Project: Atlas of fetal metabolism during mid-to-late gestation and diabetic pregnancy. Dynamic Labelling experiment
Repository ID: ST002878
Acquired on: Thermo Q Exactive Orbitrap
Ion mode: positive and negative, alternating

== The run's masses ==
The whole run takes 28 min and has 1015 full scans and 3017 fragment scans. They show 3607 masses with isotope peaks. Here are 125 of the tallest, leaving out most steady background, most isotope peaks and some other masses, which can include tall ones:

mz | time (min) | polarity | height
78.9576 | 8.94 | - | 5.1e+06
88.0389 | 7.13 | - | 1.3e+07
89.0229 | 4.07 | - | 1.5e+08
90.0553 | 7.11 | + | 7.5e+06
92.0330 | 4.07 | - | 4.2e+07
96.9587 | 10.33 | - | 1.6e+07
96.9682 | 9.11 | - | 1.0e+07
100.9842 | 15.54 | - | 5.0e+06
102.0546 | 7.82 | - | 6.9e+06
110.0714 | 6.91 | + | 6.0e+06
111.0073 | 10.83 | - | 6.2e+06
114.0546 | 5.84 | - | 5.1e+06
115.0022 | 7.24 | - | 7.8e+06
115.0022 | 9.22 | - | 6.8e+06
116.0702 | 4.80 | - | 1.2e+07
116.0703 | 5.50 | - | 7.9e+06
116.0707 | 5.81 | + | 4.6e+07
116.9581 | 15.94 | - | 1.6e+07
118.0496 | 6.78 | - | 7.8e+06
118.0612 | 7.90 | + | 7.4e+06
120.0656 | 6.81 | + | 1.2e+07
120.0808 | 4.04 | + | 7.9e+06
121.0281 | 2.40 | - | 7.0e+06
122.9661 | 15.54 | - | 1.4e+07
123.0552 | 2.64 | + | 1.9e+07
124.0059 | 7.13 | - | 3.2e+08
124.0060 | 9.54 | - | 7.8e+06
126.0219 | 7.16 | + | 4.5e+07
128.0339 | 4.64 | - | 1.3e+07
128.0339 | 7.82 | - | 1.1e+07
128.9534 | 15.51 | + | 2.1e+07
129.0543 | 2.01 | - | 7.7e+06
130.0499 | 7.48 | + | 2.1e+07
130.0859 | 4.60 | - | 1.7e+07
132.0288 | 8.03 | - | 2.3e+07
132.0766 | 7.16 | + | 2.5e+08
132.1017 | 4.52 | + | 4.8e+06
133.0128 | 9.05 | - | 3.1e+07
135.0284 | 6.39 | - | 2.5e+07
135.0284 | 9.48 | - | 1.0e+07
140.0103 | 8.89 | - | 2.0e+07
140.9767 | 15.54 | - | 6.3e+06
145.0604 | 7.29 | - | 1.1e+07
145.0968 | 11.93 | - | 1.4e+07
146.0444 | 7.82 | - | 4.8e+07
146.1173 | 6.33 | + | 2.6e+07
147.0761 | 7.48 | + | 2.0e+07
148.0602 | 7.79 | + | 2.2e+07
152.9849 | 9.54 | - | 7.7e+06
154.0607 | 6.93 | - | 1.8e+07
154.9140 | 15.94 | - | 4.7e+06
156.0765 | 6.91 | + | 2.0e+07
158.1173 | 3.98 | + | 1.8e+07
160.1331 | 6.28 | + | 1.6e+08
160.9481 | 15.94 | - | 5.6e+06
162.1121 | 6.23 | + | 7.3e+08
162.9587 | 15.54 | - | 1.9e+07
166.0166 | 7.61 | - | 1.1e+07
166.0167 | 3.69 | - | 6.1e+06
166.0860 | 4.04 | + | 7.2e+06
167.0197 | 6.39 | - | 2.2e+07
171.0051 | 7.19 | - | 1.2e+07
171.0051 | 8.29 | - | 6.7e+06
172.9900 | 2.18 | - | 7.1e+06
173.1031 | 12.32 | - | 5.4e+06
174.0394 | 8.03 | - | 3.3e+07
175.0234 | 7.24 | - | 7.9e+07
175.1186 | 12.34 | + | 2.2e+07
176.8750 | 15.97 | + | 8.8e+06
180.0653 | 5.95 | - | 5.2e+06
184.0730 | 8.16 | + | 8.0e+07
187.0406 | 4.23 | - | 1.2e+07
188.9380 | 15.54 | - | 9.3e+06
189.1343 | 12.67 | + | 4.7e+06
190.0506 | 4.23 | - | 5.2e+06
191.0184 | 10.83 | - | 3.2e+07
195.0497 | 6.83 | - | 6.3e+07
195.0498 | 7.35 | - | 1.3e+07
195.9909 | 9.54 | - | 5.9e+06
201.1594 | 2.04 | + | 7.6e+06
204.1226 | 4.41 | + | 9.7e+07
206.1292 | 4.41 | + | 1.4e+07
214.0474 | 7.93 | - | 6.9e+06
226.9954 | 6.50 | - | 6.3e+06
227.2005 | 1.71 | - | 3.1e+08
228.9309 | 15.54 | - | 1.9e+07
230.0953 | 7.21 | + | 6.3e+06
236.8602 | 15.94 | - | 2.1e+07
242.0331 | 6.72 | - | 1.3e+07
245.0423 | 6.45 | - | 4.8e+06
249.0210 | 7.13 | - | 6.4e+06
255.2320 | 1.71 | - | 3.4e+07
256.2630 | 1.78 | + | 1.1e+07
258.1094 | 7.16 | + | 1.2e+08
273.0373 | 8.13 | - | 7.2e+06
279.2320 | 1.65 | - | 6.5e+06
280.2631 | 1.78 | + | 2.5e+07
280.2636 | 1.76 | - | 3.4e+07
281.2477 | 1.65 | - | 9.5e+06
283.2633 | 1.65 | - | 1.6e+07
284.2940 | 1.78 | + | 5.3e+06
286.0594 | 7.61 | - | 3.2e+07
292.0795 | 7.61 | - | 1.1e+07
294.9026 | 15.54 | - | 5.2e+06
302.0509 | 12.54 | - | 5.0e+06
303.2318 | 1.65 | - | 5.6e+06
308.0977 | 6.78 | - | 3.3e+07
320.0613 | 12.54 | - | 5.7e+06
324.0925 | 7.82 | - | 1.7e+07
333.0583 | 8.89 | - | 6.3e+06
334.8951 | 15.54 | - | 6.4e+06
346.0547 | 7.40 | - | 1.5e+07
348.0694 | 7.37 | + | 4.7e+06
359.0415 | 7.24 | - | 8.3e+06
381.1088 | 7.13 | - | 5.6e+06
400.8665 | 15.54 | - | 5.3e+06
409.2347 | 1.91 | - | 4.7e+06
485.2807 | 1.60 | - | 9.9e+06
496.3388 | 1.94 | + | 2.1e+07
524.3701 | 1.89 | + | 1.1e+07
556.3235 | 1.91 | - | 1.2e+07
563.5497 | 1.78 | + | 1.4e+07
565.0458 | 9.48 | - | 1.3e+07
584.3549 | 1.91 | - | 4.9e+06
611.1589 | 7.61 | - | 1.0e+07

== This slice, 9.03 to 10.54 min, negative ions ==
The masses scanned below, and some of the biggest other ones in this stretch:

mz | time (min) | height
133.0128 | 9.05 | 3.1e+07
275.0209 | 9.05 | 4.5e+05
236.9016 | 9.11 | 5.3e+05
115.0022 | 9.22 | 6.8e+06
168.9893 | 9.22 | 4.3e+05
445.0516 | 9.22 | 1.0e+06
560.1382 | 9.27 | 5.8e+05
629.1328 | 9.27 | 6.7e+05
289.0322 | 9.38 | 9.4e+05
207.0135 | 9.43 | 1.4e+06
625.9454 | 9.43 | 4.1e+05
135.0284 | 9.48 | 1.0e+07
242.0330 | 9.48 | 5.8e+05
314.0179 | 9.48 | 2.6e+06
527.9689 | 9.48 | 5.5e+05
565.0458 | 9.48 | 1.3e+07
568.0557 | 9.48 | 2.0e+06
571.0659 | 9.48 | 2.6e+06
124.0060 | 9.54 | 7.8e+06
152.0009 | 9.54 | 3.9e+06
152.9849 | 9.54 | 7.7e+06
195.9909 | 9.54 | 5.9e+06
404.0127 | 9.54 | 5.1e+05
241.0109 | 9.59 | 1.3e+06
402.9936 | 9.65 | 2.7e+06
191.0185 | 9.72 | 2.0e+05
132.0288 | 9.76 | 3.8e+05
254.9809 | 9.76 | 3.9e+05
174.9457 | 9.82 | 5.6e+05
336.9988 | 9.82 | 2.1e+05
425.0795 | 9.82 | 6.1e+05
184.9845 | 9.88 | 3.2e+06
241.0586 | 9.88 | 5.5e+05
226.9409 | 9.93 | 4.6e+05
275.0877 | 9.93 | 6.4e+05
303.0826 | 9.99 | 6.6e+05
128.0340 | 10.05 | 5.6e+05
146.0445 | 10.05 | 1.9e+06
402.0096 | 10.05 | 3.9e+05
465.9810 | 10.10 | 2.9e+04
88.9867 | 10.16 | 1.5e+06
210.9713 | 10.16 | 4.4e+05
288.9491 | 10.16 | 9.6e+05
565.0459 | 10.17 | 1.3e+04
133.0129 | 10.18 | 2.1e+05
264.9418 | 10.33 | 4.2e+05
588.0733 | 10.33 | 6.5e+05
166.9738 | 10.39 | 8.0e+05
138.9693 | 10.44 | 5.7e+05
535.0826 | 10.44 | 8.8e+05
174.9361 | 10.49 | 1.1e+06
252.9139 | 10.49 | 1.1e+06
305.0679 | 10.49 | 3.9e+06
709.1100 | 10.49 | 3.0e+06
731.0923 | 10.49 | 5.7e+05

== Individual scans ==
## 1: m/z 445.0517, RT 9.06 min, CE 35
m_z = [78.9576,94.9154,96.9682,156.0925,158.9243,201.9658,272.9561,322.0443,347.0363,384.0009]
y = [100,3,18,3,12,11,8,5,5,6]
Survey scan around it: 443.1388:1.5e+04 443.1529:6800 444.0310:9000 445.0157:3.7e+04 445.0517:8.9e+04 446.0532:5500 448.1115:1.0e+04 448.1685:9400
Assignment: [M-H]- of C11H20N4O11P2, probably Cdp-ethanolamine, NCCOP(=O)(O)OP(=O)(O)OCC1OC(n2ccc(N)nc2=O)C(O)C1O.

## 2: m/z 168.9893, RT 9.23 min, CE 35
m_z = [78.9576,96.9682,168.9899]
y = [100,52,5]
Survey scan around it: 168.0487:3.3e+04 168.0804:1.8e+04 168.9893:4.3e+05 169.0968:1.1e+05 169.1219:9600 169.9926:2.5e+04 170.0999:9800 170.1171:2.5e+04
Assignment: The ion is C3H6O6P-.

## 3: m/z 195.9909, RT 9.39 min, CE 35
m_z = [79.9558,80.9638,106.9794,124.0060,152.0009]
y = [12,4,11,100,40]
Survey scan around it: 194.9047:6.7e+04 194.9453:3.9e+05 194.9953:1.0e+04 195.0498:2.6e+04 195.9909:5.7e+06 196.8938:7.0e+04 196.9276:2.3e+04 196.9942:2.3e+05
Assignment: Ion C4H6NO6S-, likely [M-H]- of C4H7NO6S; structure open.

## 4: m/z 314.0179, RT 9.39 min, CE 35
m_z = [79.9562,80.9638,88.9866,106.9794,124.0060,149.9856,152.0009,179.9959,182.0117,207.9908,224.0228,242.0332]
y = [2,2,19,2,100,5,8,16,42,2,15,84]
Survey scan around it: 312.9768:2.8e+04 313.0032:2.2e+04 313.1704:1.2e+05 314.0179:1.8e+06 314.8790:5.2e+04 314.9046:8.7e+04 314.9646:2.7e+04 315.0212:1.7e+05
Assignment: The ion is C8H12NO10S-.
Fragment ions:
- m/z 242.0332 C6H12NO7S- (C2O3 lost)
- m/z 224.0228 C6H10NO6S- (C2H2O4 lost)
- m/z 182.0117 C4H8NO5S- (C4H4O5 lost)

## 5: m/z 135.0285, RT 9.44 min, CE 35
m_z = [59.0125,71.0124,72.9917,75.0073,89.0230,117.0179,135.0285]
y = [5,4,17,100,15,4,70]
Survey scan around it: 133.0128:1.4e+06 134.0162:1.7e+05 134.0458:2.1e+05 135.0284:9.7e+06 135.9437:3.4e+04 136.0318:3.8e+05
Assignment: The ion is C4H7O5-.

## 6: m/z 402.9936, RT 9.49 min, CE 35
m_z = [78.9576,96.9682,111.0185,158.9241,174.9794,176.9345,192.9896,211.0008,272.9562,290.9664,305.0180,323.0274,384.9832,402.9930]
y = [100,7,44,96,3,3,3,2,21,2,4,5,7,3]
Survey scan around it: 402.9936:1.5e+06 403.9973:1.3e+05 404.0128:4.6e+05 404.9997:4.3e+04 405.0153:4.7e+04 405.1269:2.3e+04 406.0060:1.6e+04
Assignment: [M-H]- of C9H14N2O12P2, probably Uridine 5'-diphosphate, O=c1ccn(C2OC(COP(=O)(O)OP(=O)(O)O)C(O)C2O)c(=O)[nH]1.

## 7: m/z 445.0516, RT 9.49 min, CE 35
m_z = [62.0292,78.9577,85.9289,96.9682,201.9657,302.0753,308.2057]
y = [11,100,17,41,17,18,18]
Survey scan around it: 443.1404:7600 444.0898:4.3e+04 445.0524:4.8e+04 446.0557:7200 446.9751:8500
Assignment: Tentative composition C11H19N4O11P2-.

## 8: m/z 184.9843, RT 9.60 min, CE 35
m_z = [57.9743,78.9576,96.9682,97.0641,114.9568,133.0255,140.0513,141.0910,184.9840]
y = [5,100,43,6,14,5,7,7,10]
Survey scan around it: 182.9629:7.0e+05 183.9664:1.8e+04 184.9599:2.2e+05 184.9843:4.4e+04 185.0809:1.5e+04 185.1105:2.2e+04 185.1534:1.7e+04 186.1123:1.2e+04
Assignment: The ion is C3H6O7P-. A better scan would help confirm this. The spectrum may be mixed.

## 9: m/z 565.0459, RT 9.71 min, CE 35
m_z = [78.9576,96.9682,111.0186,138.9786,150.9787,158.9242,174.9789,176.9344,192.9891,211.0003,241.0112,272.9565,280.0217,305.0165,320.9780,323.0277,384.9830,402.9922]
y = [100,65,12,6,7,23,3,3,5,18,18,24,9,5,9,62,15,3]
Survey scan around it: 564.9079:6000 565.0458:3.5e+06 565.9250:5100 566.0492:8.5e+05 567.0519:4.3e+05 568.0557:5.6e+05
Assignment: [M-H]- of C15H24N2O17P2; probably Uridine diphosphate glucose, O=c1nc(O)ccn1C1OC(COP(=O)(O)OP(=O)(O)OC2OC(CO)C(O)C(O)C2O)C(O)C1O or a near isomer.

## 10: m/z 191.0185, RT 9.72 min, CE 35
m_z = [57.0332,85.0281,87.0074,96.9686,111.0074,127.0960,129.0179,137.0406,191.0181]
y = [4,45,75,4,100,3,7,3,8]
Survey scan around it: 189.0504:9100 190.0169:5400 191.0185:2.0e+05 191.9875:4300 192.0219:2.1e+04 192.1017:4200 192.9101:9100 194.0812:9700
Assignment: The ion is C6H7O7-. A better scan would help confirm this.

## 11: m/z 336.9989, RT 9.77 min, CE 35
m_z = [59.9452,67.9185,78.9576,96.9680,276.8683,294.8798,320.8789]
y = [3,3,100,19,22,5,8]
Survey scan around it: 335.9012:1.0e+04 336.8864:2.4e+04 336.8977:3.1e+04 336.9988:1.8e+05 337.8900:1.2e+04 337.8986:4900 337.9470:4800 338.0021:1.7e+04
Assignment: Reads as inorganic or metal-containing ion.

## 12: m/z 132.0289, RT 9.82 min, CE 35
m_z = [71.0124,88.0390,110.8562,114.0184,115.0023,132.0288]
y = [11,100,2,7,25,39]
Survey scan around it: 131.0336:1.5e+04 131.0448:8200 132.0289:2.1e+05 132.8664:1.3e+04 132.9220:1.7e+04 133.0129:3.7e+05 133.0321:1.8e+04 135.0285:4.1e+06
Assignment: Tentative composition C4H6NO4-. A better scan would help confirm this.

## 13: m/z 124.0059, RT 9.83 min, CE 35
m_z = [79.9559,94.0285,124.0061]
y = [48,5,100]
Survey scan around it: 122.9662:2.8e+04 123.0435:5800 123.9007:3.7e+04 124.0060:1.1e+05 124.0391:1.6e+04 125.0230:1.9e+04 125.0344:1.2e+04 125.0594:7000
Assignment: The ion is C2H6NO3S-.

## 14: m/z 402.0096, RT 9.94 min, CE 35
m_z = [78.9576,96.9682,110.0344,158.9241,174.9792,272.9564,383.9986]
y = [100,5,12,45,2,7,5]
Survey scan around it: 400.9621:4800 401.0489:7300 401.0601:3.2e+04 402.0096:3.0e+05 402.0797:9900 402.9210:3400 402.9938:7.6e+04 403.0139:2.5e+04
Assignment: The ion is C9H14N3O11P2-. A better scan would help confirm this.

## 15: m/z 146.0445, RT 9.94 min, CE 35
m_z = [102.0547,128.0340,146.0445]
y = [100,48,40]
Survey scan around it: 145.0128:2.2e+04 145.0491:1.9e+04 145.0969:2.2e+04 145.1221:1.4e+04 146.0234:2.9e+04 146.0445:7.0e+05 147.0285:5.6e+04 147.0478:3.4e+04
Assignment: The ion is C5H8NO4-. A better scan would help confirm this.

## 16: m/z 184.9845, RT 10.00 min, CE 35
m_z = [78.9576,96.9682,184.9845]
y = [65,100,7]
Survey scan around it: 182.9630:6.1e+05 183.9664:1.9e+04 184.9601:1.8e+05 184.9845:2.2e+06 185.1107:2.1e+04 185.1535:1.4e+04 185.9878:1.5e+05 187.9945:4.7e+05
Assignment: Reads as inorganic or metal-containing ion. A better scan would help confirm this.

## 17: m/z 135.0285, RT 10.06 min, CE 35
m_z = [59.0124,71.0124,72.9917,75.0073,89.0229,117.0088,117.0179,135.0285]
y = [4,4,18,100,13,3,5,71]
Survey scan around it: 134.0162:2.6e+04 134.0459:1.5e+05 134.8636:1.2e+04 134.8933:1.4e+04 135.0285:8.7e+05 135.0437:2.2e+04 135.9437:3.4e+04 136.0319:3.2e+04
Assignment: The ion is C4H7O5-.

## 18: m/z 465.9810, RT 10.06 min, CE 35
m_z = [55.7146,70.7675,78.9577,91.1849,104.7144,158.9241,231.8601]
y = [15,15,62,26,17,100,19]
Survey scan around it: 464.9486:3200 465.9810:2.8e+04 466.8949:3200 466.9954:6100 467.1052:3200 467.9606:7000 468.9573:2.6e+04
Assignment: The ion is C9H15N3O13P3-. Much of the strong signal is not assigned to this ion.

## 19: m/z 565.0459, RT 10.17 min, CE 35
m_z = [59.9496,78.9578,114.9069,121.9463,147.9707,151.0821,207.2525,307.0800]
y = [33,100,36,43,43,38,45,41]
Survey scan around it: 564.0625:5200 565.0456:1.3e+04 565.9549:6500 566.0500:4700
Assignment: Tentative composition C15H23N2O17P2-. Much of the strong signal is not assigned to this ion.

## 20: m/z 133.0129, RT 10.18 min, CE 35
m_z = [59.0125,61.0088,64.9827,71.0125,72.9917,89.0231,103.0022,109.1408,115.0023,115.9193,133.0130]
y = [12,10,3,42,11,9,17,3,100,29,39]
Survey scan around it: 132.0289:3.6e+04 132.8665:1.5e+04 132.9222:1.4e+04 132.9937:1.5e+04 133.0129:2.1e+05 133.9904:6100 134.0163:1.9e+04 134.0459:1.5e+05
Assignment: Tentative composition C4H5O5-. This spectrum alone may not be enough to confirm it.

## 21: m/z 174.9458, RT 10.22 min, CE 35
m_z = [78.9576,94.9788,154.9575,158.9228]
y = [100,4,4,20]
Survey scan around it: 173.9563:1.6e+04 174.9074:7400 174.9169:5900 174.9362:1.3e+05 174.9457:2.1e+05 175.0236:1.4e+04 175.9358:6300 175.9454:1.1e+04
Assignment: Reads as inorganic or metal-containing ion. A better scan would help confirm this.

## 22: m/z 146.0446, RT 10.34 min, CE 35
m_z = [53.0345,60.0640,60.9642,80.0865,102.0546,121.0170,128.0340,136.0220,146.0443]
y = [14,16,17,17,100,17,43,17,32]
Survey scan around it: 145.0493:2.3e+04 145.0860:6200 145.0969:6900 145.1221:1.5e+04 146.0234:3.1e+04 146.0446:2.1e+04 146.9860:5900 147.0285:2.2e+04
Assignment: Tentative composition C5H8NO4-. The spectrum may be mixed.

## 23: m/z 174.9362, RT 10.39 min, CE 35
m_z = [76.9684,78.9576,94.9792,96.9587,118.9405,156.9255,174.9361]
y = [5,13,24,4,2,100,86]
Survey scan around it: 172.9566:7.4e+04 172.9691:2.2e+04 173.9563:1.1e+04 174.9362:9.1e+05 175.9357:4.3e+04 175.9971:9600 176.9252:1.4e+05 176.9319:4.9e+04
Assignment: Reads as inorganic or metal-containing ion.

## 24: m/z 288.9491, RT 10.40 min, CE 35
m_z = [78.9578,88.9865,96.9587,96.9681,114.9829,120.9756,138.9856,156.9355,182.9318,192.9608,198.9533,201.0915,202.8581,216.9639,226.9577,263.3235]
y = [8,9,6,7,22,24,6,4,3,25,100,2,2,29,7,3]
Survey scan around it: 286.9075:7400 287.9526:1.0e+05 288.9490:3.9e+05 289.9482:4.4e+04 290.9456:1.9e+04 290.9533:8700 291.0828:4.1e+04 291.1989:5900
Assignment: Reads as inorganic or metal-containing ion.

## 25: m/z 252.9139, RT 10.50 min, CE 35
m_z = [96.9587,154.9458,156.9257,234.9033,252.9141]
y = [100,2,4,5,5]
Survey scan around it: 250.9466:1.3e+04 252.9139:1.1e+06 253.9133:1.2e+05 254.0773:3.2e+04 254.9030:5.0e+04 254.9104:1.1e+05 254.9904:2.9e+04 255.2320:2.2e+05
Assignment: Reads as inorganic or metal-containing ion.

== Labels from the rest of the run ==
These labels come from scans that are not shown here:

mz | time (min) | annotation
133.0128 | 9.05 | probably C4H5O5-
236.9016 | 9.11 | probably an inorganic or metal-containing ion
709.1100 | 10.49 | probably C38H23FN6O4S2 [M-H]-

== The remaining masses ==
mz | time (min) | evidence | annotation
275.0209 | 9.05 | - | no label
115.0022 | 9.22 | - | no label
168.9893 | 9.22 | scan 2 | probably C3H6O6P-
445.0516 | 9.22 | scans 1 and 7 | likely Cdp-ethanolamine, C11H20N4O11P2 [M-H]-
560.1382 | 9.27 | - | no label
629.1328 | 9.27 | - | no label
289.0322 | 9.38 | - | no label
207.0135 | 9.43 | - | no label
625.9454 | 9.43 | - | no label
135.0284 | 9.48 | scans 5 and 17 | probably C4H7O5-
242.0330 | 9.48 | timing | probably an in-source fragment of the molecule that gives 314.0179 (C8H12NO10S-)
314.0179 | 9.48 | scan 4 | C8H12NO10S-
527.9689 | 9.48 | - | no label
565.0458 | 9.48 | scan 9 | likely Uridine diphosphate glucose or an isomer, C15H24N2O17P2 [M-H]-
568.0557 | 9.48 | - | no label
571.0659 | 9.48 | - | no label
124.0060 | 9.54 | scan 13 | probably C2H6NO3S-
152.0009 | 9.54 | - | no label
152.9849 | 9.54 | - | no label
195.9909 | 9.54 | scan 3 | probably C4H7NO6S [M-H]-
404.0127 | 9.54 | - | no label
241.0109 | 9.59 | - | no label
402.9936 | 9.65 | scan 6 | likely Uridine 5'-diphosphate, C9H14N2O12P2 [M-H]-
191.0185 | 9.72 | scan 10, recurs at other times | probably C6H7O7- (perhaps background, or a peak's tail)
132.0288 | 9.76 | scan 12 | tentatively C4H6NO4-
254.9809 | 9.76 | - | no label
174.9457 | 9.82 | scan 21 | probably an inorganic or metal-containing ion
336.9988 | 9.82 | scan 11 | probably an inorganic or metal-containing ion
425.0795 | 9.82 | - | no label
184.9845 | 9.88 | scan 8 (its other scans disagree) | probably C3H6O7P- (the spectrum may be mixed)
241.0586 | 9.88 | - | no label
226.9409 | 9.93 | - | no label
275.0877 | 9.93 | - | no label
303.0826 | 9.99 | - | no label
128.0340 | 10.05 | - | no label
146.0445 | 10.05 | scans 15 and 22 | probably C5H8NO4-
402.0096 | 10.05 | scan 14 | probably C9H14N3O11P2-
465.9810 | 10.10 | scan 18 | probably C9H15N3O13P3- (the spectrum may be mixed)
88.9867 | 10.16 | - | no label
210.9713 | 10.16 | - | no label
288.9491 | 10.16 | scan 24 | probably an inorganic or metal-containing ion
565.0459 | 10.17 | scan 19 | tentatively C15H23N2O17P2- (the spectrum may be mixed)
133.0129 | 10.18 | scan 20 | tentatively C4H5O5-
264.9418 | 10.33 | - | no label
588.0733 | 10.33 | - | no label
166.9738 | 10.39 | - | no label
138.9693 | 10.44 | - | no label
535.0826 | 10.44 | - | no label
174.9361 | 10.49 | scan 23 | probably an inorganic or metal-containing ion
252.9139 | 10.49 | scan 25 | probably an inorganic or metal-containing ion
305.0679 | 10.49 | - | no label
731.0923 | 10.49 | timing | probably [M+Na-2H]- of the molecule that gives 709.1100 (C38H23FN6O4S2)

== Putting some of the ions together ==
- At 10.49 min, 2 masses probably come from one molecule, C38H23FN6O4S2: 709.1100 [M-H]- and 731.0923 [M+Na-2H]-.